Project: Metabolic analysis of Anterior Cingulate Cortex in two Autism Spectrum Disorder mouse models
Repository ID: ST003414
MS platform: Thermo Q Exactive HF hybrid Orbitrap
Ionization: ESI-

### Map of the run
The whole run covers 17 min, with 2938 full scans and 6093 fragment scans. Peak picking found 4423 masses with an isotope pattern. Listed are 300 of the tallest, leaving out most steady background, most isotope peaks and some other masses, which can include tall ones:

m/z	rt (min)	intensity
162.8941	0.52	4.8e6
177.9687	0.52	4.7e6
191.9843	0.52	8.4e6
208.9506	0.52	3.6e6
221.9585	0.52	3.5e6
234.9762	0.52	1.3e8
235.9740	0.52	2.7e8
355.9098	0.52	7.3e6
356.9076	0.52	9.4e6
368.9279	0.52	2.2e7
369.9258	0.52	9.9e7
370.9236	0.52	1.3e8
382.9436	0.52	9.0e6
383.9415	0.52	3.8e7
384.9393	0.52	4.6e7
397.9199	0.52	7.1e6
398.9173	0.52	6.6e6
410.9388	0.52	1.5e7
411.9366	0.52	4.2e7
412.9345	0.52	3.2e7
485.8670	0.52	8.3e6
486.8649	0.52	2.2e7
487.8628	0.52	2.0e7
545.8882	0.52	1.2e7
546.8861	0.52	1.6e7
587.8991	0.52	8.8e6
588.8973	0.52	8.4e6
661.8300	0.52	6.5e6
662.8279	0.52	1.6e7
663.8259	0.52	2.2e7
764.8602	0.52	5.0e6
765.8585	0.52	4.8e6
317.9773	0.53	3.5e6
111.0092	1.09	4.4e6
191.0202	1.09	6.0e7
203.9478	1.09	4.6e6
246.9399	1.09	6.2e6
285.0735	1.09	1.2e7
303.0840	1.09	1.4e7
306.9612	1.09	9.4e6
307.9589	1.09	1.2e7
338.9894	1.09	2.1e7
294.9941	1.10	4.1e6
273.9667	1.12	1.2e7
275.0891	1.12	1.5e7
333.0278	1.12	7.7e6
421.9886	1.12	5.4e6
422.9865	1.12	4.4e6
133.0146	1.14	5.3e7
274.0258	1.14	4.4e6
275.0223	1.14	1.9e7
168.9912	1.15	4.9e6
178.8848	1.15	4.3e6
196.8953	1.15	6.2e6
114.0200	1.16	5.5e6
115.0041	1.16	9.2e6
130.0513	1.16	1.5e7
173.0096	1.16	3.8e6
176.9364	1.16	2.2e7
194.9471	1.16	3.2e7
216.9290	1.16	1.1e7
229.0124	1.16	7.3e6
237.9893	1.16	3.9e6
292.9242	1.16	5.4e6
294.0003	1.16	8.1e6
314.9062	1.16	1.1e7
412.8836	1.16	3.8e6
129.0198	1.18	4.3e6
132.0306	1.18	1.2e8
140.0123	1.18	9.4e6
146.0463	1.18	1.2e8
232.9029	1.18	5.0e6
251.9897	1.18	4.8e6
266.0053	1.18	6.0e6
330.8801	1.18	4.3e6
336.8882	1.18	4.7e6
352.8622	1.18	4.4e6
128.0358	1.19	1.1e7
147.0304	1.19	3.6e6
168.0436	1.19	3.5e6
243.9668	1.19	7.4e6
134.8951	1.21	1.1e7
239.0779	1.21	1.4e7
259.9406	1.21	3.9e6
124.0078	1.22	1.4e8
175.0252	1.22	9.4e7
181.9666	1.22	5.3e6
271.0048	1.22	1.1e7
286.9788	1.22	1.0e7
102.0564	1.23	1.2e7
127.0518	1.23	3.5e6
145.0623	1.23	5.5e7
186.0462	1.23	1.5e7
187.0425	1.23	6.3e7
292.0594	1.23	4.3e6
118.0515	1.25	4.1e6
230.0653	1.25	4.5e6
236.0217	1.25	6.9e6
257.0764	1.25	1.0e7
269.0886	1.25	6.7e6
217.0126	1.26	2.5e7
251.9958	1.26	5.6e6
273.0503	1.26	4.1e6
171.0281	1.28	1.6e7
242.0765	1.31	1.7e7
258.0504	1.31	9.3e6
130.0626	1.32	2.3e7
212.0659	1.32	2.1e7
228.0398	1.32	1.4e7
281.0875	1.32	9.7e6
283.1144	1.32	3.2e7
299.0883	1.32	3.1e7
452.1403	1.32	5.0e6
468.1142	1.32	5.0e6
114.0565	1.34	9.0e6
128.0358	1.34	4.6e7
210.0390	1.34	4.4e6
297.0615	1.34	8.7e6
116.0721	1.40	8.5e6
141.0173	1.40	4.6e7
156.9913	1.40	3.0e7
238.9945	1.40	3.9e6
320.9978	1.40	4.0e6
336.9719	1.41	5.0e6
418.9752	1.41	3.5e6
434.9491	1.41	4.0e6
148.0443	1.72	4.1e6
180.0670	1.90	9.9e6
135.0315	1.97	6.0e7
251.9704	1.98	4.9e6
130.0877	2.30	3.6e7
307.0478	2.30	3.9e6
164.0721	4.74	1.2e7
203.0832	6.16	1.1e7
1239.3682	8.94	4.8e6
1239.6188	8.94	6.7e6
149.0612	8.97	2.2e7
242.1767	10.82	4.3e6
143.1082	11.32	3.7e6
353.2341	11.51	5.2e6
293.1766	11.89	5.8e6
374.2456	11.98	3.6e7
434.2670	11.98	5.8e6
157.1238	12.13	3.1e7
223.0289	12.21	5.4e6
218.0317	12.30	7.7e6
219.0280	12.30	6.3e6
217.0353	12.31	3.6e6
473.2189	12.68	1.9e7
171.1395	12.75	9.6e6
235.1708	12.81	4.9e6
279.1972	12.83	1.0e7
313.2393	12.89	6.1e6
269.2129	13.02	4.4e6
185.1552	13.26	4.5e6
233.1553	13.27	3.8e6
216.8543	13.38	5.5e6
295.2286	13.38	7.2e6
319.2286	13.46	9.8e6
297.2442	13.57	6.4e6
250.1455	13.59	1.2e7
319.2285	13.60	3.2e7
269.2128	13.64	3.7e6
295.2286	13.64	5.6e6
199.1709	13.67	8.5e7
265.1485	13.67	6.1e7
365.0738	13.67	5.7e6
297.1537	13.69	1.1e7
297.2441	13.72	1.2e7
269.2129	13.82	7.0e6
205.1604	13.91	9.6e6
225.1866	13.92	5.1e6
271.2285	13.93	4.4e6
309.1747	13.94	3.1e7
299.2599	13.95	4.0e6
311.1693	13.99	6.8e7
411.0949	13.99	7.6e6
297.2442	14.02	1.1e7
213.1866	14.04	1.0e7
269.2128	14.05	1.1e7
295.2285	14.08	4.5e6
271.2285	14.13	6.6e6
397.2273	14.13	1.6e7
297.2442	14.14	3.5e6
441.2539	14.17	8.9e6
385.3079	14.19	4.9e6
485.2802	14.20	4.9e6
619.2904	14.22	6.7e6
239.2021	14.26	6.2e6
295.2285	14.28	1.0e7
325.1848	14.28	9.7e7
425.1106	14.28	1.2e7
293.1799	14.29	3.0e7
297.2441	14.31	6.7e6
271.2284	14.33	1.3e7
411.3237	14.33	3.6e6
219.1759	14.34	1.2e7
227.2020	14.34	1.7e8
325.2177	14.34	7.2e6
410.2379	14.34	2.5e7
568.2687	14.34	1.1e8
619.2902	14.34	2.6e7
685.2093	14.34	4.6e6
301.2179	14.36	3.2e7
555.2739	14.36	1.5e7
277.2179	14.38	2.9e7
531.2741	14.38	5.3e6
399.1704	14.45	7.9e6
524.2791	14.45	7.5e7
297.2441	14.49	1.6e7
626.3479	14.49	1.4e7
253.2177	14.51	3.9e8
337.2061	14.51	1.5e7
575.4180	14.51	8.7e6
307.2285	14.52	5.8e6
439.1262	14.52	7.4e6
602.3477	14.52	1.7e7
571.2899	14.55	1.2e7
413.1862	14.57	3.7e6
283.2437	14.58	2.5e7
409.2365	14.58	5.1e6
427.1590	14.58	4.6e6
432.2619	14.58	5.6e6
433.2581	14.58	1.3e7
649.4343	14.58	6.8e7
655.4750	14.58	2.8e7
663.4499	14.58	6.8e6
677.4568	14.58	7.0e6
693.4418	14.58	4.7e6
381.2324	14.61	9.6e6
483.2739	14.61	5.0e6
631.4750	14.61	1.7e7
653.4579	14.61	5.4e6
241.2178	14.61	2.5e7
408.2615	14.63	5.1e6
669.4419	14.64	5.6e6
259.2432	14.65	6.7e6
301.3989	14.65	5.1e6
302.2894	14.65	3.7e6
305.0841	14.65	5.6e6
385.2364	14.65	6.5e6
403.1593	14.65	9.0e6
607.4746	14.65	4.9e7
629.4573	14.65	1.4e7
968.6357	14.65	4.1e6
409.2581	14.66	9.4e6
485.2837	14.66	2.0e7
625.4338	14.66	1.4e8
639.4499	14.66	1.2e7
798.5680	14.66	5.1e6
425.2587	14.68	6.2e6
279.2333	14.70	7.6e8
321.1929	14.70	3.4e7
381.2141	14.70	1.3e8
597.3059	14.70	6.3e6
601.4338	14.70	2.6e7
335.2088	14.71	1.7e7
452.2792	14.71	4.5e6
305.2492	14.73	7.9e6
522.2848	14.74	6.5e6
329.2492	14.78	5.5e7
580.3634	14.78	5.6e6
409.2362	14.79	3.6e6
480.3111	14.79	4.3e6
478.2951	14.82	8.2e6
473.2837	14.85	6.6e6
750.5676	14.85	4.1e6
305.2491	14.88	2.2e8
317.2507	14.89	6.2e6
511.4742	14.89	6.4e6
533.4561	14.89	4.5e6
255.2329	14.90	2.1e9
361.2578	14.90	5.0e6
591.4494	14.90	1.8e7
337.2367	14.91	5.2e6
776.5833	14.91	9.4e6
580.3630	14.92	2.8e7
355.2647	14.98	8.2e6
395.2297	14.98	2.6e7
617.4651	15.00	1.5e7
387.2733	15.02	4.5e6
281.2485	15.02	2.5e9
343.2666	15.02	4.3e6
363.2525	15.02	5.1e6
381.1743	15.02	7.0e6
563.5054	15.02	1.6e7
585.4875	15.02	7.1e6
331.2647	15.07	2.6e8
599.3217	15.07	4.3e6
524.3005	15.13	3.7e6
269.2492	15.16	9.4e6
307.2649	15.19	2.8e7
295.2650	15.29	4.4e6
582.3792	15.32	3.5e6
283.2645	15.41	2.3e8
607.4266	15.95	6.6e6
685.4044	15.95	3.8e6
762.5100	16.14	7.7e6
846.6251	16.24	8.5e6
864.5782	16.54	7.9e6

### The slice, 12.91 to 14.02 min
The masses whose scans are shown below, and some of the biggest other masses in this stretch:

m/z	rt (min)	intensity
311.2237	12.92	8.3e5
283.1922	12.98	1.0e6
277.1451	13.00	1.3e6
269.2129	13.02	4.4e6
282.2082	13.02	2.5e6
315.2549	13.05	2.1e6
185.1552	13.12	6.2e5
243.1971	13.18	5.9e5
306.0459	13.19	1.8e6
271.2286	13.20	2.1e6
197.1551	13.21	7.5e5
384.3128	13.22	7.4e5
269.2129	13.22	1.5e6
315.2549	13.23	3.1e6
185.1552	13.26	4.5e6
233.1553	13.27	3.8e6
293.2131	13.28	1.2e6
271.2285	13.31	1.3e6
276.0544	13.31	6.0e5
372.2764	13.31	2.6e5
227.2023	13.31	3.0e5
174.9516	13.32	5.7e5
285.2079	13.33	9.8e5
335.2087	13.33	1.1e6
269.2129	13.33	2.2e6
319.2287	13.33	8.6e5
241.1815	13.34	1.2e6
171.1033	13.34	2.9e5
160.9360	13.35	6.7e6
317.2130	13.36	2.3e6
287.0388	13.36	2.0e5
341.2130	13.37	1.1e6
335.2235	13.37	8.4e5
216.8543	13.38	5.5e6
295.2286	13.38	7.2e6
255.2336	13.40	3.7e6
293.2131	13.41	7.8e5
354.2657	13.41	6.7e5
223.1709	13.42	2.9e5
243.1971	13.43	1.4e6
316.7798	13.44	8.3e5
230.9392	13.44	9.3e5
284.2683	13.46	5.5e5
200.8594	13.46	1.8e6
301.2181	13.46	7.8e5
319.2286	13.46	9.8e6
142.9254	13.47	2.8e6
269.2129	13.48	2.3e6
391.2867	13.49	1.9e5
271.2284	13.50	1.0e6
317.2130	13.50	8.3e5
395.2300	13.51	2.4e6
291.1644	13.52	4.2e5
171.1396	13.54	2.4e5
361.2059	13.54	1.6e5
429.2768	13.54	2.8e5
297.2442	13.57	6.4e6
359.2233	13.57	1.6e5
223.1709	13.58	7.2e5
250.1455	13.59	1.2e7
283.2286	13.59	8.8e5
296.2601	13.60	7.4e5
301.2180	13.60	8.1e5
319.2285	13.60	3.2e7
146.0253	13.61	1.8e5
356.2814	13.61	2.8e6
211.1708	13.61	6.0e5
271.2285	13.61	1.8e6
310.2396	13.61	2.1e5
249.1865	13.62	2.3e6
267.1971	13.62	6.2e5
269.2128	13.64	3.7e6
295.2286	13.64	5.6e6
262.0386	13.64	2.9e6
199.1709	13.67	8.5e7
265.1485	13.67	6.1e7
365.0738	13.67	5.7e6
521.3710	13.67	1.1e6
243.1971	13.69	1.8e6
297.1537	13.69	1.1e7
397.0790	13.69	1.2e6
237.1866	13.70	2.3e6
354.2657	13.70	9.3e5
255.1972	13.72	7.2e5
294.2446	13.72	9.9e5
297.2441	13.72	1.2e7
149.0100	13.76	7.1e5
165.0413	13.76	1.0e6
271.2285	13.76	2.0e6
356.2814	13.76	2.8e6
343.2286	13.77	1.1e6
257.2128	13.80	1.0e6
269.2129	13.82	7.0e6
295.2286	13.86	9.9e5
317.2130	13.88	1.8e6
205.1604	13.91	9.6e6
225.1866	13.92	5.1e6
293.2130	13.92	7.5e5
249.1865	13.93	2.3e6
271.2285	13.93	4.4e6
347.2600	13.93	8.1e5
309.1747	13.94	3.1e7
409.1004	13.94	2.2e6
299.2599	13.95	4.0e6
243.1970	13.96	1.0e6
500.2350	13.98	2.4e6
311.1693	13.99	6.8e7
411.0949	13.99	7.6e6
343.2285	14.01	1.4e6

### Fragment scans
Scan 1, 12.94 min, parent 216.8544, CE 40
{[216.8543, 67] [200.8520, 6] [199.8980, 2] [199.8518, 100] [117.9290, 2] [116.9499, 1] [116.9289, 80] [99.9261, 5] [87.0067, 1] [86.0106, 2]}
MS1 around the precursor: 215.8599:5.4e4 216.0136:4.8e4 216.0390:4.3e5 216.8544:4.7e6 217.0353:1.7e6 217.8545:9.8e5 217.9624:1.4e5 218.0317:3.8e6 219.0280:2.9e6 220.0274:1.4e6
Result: Likely inorganic or metal-containing ion. Confidence 0.80.

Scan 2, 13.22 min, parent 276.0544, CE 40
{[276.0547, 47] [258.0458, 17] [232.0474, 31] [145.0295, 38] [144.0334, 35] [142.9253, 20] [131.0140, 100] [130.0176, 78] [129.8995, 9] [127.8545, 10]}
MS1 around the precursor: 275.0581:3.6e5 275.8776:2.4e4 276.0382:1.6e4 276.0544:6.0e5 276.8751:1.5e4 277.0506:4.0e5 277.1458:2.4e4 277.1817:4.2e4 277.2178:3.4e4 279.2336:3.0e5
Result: Formula candidates: C13H11ClN3O2- 0.15. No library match.

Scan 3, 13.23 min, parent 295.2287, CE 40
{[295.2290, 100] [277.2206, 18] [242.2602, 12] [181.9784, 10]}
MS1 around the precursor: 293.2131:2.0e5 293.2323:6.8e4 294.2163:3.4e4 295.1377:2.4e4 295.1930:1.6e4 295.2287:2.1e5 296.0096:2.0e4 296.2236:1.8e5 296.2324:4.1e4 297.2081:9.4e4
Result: Ion C18H31O3-, likely [M-H]- of C18H32O3; structure open.

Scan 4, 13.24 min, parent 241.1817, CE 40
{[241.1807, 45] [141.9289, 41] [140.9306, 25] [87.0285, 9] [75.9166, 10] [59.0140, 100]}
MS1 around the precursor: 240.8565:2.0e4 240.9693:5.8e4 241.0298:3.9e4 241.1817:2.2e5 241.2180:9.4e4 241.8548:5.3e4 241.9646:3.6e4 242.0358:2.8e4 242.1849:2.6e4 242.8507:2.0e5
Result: Ion C14H25O3-, likely [M-H]- of C14H26O3; structure open. A better scan would help confirm this. Confidence 0.87. The spectrum may be mixed.
Fragment ions:
- 59.0140: C2H3O2-
- 241.1807: C14H25O3- (precursor)

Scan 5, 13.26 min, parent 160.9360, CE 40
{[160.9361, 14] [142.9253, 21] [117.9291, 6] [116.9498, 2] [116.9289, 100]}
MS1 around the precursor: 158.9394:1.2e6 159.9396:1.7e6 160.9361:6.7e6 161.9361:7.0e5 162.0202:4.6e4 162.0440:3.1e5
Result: Likely inorganic or metal-containing ion. Confidence 0.80.

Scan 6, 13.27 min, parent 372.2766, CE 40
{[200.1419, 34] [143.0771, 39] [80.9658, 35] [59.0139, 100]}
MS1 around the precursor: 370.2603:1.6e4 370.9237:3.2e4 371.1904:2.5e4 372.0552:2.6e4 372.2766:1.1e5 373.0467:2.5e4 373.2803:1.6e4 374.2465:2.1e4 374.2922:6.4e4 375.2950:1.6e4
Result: Best ion formula, uncertain: C20H38NO5-. Confidence 0.83.
Fragment ions:
- 59.0139: C2H3O2-

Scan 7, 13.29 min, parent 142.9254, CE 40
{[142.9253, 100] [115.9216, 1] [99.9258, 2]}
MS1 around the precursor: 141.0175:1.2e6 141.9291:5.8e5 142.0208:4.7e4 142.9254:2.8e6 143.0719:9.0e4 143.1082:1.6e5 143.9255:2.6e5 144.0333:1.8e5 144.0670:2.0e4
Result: Best ion formula, uncertain: C3BrN2-.

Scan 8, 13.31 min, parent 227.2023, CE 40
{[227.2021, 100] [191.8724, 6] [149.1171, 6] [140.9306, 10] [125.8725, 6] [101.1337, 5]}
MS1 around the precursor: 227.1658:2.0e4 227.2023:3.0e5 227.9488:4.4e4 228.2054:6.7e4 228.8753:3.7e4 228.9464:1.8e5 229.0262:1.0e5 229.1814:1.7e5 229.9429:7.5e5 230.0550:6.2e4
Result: Ion formula C14H27O2-; adduct and structure open.

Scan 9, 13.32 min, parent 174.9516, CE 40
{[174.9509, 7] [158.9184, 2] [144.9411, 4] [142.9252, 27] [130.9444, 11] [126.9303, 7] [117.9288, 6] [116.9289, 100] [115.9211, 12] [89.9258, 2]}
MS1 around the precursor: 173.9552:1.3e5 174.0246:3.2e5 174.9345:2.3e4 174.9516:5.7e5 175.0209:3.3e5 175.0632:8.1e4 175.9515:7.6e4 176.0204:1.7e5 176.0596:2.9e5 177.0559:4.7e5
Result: Likely inorganic or metal-containing ion. Confidence 0.80.

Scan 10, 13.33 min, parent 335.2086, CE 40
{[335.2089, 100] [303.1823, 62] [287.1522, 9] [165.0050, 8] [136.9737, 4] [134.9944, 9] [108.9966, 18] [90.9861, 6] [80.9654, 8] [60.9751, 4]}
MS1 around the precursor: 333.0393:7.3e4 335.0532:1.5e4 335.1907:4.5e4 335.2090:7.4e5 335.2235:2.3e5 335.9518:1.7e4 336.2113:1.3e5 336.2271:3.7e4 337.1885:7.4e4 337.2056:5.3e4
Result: Precursor loses CH4O to 303.1823. Formula candidates: C16H31O7- 0.83. Top candidate: [M-H]- of C16H32O7. Assuming C16H31O7-: assigned ions: 303.1823 C15H27O6-, 165.0050 C4H5O7-, 134.9944 C3H3O6-. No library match.

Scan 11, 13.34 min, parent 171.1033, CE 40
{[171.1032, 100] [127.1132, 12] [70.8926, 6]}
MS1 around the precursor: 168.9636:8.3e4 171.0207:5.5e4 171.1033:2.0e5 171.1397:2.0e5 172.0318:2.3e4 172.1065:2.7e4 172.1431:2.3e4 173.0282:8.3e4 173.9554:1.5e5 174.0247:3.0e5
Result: Ion formula C9H15O3-; adduct and structure open. A better scan would help confirm this. Confidence 0.95. The spectrum may be mixed.
Fragment ions:
- 127.1132: C8H15O- (loss of CO2)
- 171.1032: C9H15O3- (precursor)

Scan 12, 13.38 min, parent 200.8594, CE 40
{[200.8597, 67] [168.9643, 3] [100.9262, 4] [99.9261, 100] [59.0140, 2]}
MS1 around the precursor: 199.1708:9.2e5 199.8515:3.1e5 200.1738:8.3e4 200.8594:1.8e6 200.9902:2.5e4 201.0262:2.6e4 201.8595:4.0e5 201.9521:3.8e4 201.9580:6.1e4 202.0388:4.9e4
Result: Likely inorganic or metal-containing ion. A better scan would help confirm this. Confidence 0.78.

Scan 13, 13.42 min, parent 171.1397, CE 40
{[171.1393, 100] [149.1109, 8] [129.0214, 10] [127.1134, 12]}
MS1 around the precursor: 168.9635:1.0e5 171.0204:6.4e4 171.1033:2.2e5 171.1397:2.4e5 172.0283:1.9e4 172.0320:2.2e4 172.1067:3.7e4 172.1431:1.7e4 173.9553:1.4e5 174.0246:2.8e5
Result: Best ion formula, uncertain: C10H19O2-. The spectrum may be mixed.

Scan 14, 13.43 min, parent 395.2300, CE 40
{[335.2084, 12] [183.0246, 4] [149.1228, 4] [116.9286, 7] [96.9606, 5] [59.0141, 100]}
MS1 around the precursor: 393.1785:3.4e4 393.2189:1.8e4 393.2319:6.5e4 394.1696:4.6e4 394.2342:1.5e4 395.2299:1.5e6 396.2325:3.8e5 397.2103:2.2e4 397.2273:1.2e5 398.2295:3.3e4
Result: Precursor loses C2H4O2 to 335.2084. Formula candidates: C18H35O9- 0.75. Assuming C18H35O9-: assigned ions: 335.2084 C16H31O7-, 59.0141 C2H3O2-. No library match.

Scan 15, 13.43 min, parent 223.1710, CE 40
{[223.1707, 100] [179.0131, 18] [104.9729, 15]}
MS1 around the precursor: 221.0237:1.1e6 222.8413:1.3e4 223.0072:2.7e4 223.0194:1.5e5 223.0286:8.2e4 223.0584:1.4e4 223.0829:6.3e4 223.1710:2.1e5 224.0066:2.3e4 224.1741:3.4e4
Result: Best ion formula, uncertain: C14H23O2-. A better scan would help confirm this. The spectrum may be mixed.

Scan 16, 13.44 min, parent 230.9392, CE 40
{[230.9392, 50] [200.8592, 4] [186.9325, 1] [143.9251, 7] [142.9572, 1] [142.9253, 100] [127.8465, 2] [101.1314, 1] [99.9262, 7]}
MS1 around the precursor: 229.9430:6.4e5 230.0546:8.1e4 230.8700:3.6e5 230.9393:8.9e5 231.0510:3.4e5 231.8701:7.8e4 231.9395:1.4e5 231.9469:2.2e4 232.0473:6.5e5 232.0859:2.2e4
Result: Likely inorganic or metal-containing ion. Confidence 0.80.

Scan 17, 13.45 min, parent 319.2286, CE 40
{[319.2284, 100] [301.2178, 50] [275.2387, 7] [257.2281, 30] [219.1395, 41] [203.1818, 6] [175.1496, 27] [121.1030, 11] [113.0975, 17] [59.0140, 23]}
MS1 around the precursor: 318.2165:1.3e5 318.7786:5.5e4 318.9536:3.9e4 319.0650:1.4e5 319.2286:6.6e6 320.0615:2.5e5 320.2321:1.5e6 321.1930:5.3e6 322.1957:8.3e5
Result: Tentatively the lipid FA 20:4;O (C20H32O3, [M-H]-). Confidence 0.67.
Fragment ions:
- 59.0140: C2H3O2-
- 113.0975: C7H13O-
- 121.1030: C9H13-
- 175.1496: C13H19-
- 203.1818: C15H23-
- 219.1395: C14H19O2-
- 257.2281: C19H29- (loss of CH2O3)
- 275.2387: C19H31O- (loss of CO2)
- 301.2178: C20H29O2- (loss of H2O)
- 319.2284: C20H31O3- (precursor)

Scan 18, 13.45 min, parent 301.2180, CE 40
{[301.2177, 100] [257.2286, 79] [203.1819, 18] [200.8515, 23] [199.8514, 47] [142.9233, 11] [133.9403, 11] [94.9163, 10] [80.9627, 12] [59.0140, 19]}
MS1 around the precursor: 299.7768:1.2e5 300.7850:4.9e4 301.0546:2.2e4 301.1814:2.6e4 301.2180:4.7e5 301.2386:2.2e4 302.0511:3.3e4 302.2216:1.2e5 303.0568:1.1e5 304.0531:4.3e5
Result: Elutes with scan 17, and the two masses fit one molecule, C20H32O3, as [M-H]- there and [M-H-H2O]- here. Without that clue: Tentatively the lipid FA 20:5 (C20H30O2, [M-H]-).

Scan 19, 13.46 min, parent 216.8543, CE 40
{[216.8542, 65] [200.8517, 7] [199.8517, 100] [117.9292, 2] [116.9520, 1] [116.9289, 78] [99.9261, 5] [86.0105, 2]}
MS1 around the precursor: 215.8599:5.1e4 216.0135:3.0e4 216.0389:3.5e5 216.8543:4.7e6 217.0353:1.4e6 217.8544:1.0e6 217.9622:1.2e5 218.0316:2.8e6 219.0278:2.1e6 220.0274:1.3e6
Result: Likely inorganic or metal-containing ion. Confidence 0.80.

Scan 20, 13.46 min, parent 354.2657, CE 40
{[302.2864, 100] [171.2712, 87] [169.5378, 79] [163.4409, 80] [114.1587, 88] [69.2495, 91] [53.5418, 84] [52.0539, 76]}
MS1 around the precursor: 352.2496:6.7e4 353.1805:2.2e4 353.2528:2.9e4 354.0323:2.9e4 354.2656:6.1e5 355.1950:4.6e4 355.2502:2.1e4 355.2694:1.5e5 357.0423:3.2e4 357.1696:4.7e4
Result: Ion formula C20H36NO4-; adduct and structure open. A better scan would help confirm this. Some main peaks are unassigned, so the spectrum may be mixed.

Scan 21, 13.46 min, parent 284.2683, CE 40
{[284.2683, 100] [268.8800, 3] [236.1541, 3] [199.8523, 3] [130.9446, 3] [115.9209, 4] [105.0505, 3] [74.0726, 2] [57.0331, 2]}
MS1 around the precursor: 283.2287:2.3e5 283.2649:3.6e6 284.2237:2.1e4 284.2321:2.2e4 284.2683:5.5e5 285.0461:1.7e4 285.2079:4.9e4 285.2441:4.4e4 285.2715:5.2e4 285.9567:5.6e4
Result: Best ion formula, uncertain: C18H35O2-. The selected precursor is its M+1 isotope peak.

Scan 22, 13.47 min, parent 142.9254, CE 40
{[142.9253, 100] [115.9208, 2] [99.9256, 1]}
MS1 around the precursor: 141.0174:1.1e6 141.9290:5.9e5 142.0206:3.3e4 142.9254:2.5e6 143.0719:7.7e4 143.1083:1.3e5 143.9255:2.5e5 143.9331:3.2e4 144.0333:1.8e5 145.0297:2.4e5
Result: Best ion formula, uncertain: C3BrN2-.

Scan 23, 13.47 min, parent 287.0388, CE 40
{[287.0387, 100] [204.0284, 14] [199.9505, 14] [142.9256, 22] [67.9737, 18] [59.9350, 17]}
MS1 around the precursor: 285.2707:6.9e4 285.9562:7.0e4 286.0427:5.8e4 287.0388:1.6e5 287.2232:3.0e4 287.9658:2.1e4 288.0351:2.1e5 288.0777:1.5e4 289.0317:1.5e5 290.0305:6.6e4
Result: Likely inorganic or metal-containing ion. Confidence 0.65.

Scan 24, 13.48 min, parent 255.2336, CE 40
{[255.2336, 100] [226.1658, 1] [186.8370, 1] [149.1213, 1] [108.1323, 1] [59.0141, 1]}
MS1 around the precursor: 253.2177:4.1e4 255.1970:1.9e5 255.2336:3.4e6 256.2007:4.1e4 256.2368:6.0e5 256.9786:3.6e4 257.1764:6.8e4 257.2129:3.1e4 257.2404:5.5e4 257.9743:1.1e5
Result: Ion formula C16H31O2-; adduct and structure open.

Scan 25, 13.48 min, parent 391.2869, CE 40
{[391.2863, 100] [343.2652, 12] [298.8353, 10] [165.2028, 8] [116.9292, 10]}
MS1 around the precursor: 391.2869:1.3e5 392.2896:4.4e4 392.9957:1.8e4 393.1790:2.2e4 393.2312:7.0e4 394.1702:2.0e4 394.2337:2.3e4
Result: Ion C24H39O4-, likely [M-H]- of C24H40O4; structure open.

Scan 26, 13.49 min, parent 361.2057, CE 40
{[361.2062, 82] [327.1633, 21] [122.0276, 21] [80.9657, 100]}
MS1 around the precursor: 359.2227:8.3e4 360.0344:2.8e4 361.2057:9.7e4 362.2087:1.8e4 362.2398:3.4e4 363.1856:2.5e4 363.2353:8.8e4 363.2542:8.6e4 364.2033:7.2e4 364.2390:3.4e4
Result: Best ion formula, uncertain: C18H33O5S-. A better scan would help confirm this. Confidence 0.69.
Fragment ions:
- 80.9657: HO3S-
- 361.2062: C18H33O5S- (precursor)
Possible structures for C18H34O5S [M-H]- (probability):
- 9-sulfooctadec-9-enoic acid, CCCCCCCCC=C(CCCCCCCC(=O)O)S(=O)(=O)O (0.07)
- 8-sulfooctadec-9-enoic acid, CCCCCCCCC=CC(CCCCCCC(=O)O)S(=O)(=O)O (0.03)
- not listed (0.90)

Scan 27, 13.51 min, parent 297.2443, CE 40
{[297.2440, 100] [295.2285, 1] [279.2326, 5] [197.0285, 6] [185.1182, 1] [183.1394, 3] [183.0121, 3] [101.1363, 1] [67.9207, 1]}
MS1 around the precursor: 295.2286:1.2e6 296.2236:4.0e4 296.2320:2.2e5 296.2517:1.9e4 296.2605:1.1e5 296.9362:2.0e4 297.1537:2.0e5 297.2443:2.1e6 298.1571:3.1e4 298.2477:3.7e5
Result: Ion formula C18H33O3-; adduct and structure open.

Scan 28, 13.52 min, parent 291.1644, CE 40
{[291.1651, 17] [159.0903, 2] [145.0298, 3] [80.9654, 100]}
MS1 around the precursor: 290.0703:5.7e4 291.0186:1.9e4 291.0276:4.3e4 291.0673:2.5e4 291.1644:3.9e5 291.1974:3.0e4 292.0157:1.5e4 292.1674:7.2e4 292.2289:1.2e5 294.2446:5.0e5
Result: Best ion formula, uncertain: C14H27O4S-. Confidence 0.80.
Fragment ions:
- 80.9654: HO3S-
- 291.1651: C14H27O4S- (precursor)

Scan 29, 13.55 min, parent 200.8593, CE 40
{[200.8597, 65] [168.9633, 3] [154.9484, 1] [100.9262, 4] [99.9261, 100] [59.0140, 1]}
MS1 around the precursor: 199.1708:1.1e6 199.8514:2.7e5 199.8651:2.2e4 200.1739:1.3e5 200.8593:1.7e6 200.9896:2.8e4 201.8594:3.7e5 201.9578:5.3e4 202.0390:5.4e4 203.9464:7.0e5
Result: Likely inorganic or metal-containing ion. A better scan would help confirm this. Confidence 0.78.

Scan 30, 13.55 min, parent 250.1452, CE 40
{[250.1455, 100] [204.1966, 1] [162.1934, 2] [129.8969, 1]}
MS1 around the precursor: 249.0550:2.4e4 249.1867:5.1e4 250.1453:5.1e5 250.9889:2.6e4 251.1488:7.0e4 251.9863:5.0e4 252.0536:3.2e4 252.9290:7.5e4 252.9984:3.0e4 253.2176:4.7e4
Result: Best ion formula, uncertain: C14H20NO3-. A better scan would help confirm this.

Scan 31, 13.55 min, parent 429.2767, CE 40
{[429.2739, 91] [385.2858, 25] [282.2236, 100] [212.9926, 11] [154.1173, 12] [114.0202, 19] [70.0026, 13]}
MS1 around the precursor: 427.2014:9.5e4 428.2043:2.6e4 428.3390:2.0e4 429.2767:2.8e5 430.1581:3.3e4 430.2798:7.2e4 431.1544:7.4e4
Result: Precursor loses CO2 to 385.2858. Formula candidates: C25H37N2O4- 0.27. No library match.

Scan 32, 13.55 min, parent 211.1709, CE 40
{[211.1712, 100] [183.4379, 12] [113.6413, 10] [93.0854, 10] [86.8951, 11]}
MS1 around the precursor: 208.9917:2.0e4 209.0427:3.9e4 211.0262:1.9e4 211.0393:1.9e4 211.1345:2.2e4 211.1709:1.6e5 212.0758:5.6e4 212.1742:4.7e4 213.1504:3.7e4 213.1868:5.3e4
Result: Best ion formula, uncertain: C13H23O2-. A better scan would help confirm this.

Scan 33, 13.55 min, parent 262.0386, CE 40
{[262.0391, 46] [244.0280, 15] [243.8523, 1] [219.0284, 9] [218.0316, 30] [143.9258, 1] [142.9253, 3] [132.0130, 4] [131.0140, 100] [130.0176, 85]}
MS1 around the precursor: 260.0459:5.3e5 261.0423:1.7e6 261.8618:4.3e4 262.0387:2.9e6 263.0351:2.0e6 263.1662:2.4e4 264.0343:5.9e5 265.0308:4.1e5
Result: Likely metal adduct ion. Confidence 0.60.

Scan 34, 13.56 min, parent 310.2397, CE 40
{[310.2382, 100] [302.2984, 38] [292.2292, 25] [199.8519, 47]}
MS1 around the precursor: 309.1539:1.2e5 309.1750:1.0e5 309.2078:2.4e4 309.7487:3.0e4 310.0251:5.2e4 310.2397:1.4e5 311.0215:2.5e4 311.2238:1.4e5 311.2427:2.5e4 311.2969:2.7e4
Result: Best ion formula, uncertain: C18H32NO3-. A better scan would help confirm this.

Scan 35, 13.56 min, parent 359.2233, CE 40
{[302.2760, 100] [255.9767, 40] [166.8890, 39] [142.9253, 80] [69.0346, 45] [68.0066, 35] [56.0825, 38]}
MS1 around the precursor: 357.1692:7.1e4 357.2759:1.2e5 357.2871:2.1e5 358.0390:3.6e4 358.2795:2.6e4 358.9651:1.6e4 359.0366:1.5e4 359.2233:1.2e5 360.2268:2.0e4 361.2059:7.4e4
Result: Best ion formula, uncertain: C22H31O4-. A better scan would help confirm this. Some main peaks are unassigned, so the spectrum may be mixed.

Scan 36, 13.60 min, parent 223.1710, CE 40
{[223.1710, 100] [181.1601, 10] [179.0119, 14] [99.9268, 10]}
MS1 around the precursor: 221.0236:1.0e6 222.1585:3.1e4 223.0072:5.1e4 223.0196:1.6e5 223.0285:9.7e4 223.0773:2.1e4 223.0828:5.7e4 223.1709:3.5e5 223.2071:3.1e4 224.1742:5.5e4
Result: Best ion formula, uncertain: C14H23O2-. The spectrum may be mixed.

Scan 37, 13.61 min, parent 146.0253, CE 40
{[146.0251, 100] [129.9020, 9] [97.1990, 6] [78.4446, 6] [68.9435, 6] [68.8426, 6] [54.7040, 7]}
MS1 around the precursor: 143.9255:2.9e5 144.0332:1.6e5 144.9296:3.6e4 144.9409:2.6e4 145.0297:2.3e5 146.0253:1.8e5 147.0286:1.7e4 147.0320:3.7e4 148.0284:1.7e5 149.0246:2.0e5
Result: Best ion formula, uncertain: C8H4NO2-. A better scan would help confirm this.

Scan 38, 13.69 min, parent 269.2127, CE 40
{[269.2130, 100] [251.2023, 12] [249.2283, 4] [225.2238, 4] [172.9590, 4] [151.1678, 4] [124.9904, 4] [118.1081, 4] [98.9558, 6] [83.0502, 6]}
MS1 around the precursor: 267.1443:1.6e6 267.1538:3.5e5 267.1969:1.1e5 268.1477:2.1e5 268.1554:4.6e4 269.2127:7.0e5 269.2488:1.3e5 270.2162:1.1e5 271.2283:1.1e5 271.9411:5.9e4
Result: Best ion formula, uncertain: C16H29O3-.

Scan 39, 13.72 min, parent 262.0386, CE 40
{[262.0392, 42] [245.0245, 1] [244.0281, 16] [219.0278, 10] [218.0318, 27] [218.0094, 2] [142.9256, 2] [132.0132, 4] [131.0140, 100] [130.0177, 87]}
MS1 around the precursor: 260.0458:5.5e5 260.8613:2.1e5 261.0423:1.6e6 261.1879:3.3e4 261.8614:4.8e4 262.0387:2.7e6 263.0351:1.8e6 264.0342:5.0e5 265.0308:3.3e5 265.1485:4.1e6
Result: Likely metal adduct ion. Confidence 0.60.

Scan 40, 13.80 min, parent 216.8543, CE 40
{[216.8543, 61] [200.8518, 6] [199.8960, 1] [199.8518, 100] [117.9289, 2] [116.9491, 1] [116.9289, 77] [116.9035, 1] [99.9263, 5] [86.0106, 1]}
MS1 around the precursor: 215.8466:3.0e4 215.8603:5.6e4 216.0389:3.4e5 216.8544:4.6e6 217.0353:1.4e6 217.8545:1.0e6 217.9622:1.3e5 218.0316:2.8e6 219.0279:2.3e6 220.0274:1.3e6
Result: Likely inorganic or metal-containing ion. Confidence 0.80.

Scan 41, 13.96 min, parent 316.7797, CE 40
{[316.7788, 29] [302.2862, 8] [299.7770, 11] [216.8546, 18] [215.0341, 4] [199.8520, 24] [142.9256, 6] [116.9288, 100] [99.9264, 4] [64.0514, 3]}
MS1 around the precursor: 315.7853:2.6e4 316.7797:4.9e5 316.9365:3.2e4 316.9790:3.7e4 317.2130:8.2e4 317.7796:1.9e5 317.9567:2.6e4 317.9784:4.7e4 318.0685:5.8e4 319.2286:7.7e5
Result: Likely inorganic or metal-containing ion. Confidence 0.80.

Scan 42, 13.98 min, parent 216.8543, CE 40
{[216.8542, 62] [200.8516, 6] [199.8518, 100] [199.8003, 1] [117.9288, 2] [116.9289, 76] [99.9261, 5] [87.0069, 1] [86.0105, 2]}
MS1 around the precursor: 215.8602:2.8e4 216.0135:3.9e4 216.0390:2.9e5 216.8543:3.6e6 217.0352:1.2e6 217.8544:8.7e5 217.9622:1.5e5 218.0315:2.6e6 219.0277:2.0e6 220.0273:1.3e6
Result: Likely inorganic or metal-containing ion. Confidence 0.80.

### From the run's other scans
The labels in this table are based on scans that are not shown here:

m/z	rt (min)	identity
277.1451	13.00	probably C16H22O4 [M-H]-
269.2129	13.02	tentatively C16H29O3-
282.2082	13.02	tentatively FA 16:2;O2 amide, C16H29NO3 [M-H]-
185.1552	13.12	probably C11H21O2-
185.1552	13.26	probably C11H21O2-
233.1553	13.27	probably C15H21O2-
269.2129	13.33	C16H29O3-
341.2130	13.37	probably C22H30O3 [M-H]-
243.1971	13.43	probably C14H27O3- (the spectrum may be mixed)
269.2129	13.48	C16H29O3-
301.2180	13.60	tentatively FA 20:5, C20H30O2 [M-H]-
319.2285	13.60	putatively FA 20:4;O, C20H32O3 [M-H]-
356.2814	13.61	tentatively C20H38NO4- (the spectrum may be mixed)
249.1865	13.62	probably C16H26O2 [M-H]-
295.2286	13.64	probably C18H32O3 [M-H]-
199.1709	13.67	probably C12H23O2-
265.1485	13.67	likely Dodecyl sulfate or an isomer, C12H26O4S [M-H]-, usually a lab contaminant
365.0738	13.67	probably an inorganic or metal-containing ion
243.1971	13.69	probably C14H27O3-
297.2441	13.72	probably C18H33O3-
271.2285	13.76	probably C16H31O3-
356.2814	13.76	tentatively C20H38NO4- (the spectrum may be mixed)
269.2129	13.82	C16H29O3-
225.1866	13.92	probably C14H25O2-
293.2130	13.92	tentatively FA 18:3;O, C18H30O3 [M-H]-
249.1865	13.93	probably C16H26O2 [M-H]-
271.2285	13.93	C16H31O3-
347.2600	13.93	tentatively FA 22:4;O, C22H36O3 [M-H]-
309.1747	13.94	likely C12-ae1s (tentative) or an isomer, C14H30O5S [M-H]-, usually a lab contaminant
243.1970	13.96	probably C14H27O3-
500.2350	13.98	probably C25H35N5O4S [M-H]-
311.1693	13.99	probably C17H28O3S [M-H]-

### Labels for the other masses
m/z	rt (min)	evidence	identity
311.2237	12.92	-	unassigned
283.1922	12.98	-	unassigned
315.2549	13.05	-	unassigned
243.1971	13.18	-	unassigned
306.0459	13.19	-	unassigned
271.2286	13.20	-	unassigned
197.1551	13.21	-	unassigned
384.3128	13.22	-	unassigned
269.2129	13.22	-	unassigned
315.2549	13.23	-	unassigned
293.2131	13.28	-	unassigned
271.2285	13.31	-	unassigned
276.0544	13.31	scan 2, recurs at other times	unassigned (perhaps background, or a peak's tail)
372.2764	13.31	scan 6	tentatively C20H38NO5-
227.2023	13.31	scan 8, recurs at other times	probably C14H27O2- (perhaps background, or a peak's tail)
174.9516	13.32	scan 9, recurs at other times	probably an inorganic or metal-containing ion (perhaps background, or a peak's tail)
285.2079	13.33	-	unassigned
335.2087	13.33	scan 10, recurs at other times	unassigned (perhaps background, or a peak's tail)
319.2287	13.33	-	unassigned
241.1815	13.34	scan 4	probably C14H26O3 [M-H]- (the spectrum may be mixed)
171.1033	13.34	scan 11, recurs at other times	probably C9H15O3- (the spectrum may be mixed) (perhaps background, or a peak's tail)
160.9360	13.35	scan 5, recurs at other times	probably an inorganic or metal-containing ion (perhaps background, or a peak's tail)
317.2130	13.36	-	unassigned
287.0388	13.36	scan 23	probably an inorganic or metal-containing ion
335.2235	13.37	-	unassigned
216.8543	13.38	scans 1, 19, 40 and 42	probably an inorganic or metal-containing ion
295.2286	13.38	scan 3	probably C18H32O3 [M-H]-
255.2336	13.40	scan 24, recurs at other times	probably C16H31O2- (perhaps background, or a peak's tail)
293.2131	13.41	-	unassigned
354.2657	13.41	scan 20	probably C20H36NO4- (the spectrum may be mixed)
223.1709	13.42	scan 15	tentatively C14H23O2- (the spectrum may be mixed)
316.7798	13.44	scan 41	probably an inorganic or metal-containing ion
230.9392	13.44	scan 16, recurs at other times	probably an inorganic or metal-containing ion (perhaps background, or a peak's tail)
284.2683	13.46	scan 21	perhaps an isotope peak of C18H35O2-
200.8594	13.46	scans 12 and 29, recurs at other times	probably an inorganic or metal-containing ion (perhaps background, or a peak's tail)
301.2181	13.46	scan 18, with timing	tentatively FA 20:5, C20H30O2 [M-H]-, though it may just be [M-H-H2O]- of the molecule that gives 319.2286 (tentatively FA 20:4;O)
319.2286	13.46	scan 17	tentatively FA 20:4;O, C20H32O3 [M-H]-
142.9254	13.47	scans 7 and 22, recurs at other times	tentatively C3BrN2- (perhaps background, or a peak's tail)
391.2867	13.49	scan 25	probably C24H40O4 [M-H]-
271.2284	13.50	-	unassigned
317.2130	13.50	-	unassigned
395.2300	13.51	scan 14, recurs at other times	unassigned (perhaps background, or a peak's tail)
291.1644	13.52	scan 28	tentatively C14H27O4S-
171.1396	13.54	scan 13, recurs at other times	tentatively C10H19O2- (the spectrum may be mixed) (perhaps background, or a peak's tail)
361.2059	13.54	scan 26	tentatively C18H33O5S-
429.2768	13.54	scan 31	unassigned
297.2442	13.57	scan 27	probably C18H33O3-
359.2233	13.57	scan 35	tentatively C22H31O4- (the spectrum may be mixed)
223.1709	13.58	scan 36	tentatively C14H23O2- (the spectrum may be mixed)
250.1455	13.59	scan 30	tentatively C14H20NO3-
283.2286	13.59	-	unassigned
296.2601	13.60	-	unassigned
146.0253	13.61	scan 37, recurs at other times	tentatively C8H4NO2- (perhaps background, or a peak's tail)
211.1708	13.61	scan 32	tentatively C13H23O2-
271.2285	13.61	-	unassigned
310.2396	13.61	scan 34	tentatively C18H32NO3-
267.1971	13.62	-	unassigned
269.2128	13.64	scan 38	tentatively C16H29O3-
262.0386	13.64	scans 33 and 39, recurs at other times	probably a metal adduct ion (perhaps background, or a peak's tail)
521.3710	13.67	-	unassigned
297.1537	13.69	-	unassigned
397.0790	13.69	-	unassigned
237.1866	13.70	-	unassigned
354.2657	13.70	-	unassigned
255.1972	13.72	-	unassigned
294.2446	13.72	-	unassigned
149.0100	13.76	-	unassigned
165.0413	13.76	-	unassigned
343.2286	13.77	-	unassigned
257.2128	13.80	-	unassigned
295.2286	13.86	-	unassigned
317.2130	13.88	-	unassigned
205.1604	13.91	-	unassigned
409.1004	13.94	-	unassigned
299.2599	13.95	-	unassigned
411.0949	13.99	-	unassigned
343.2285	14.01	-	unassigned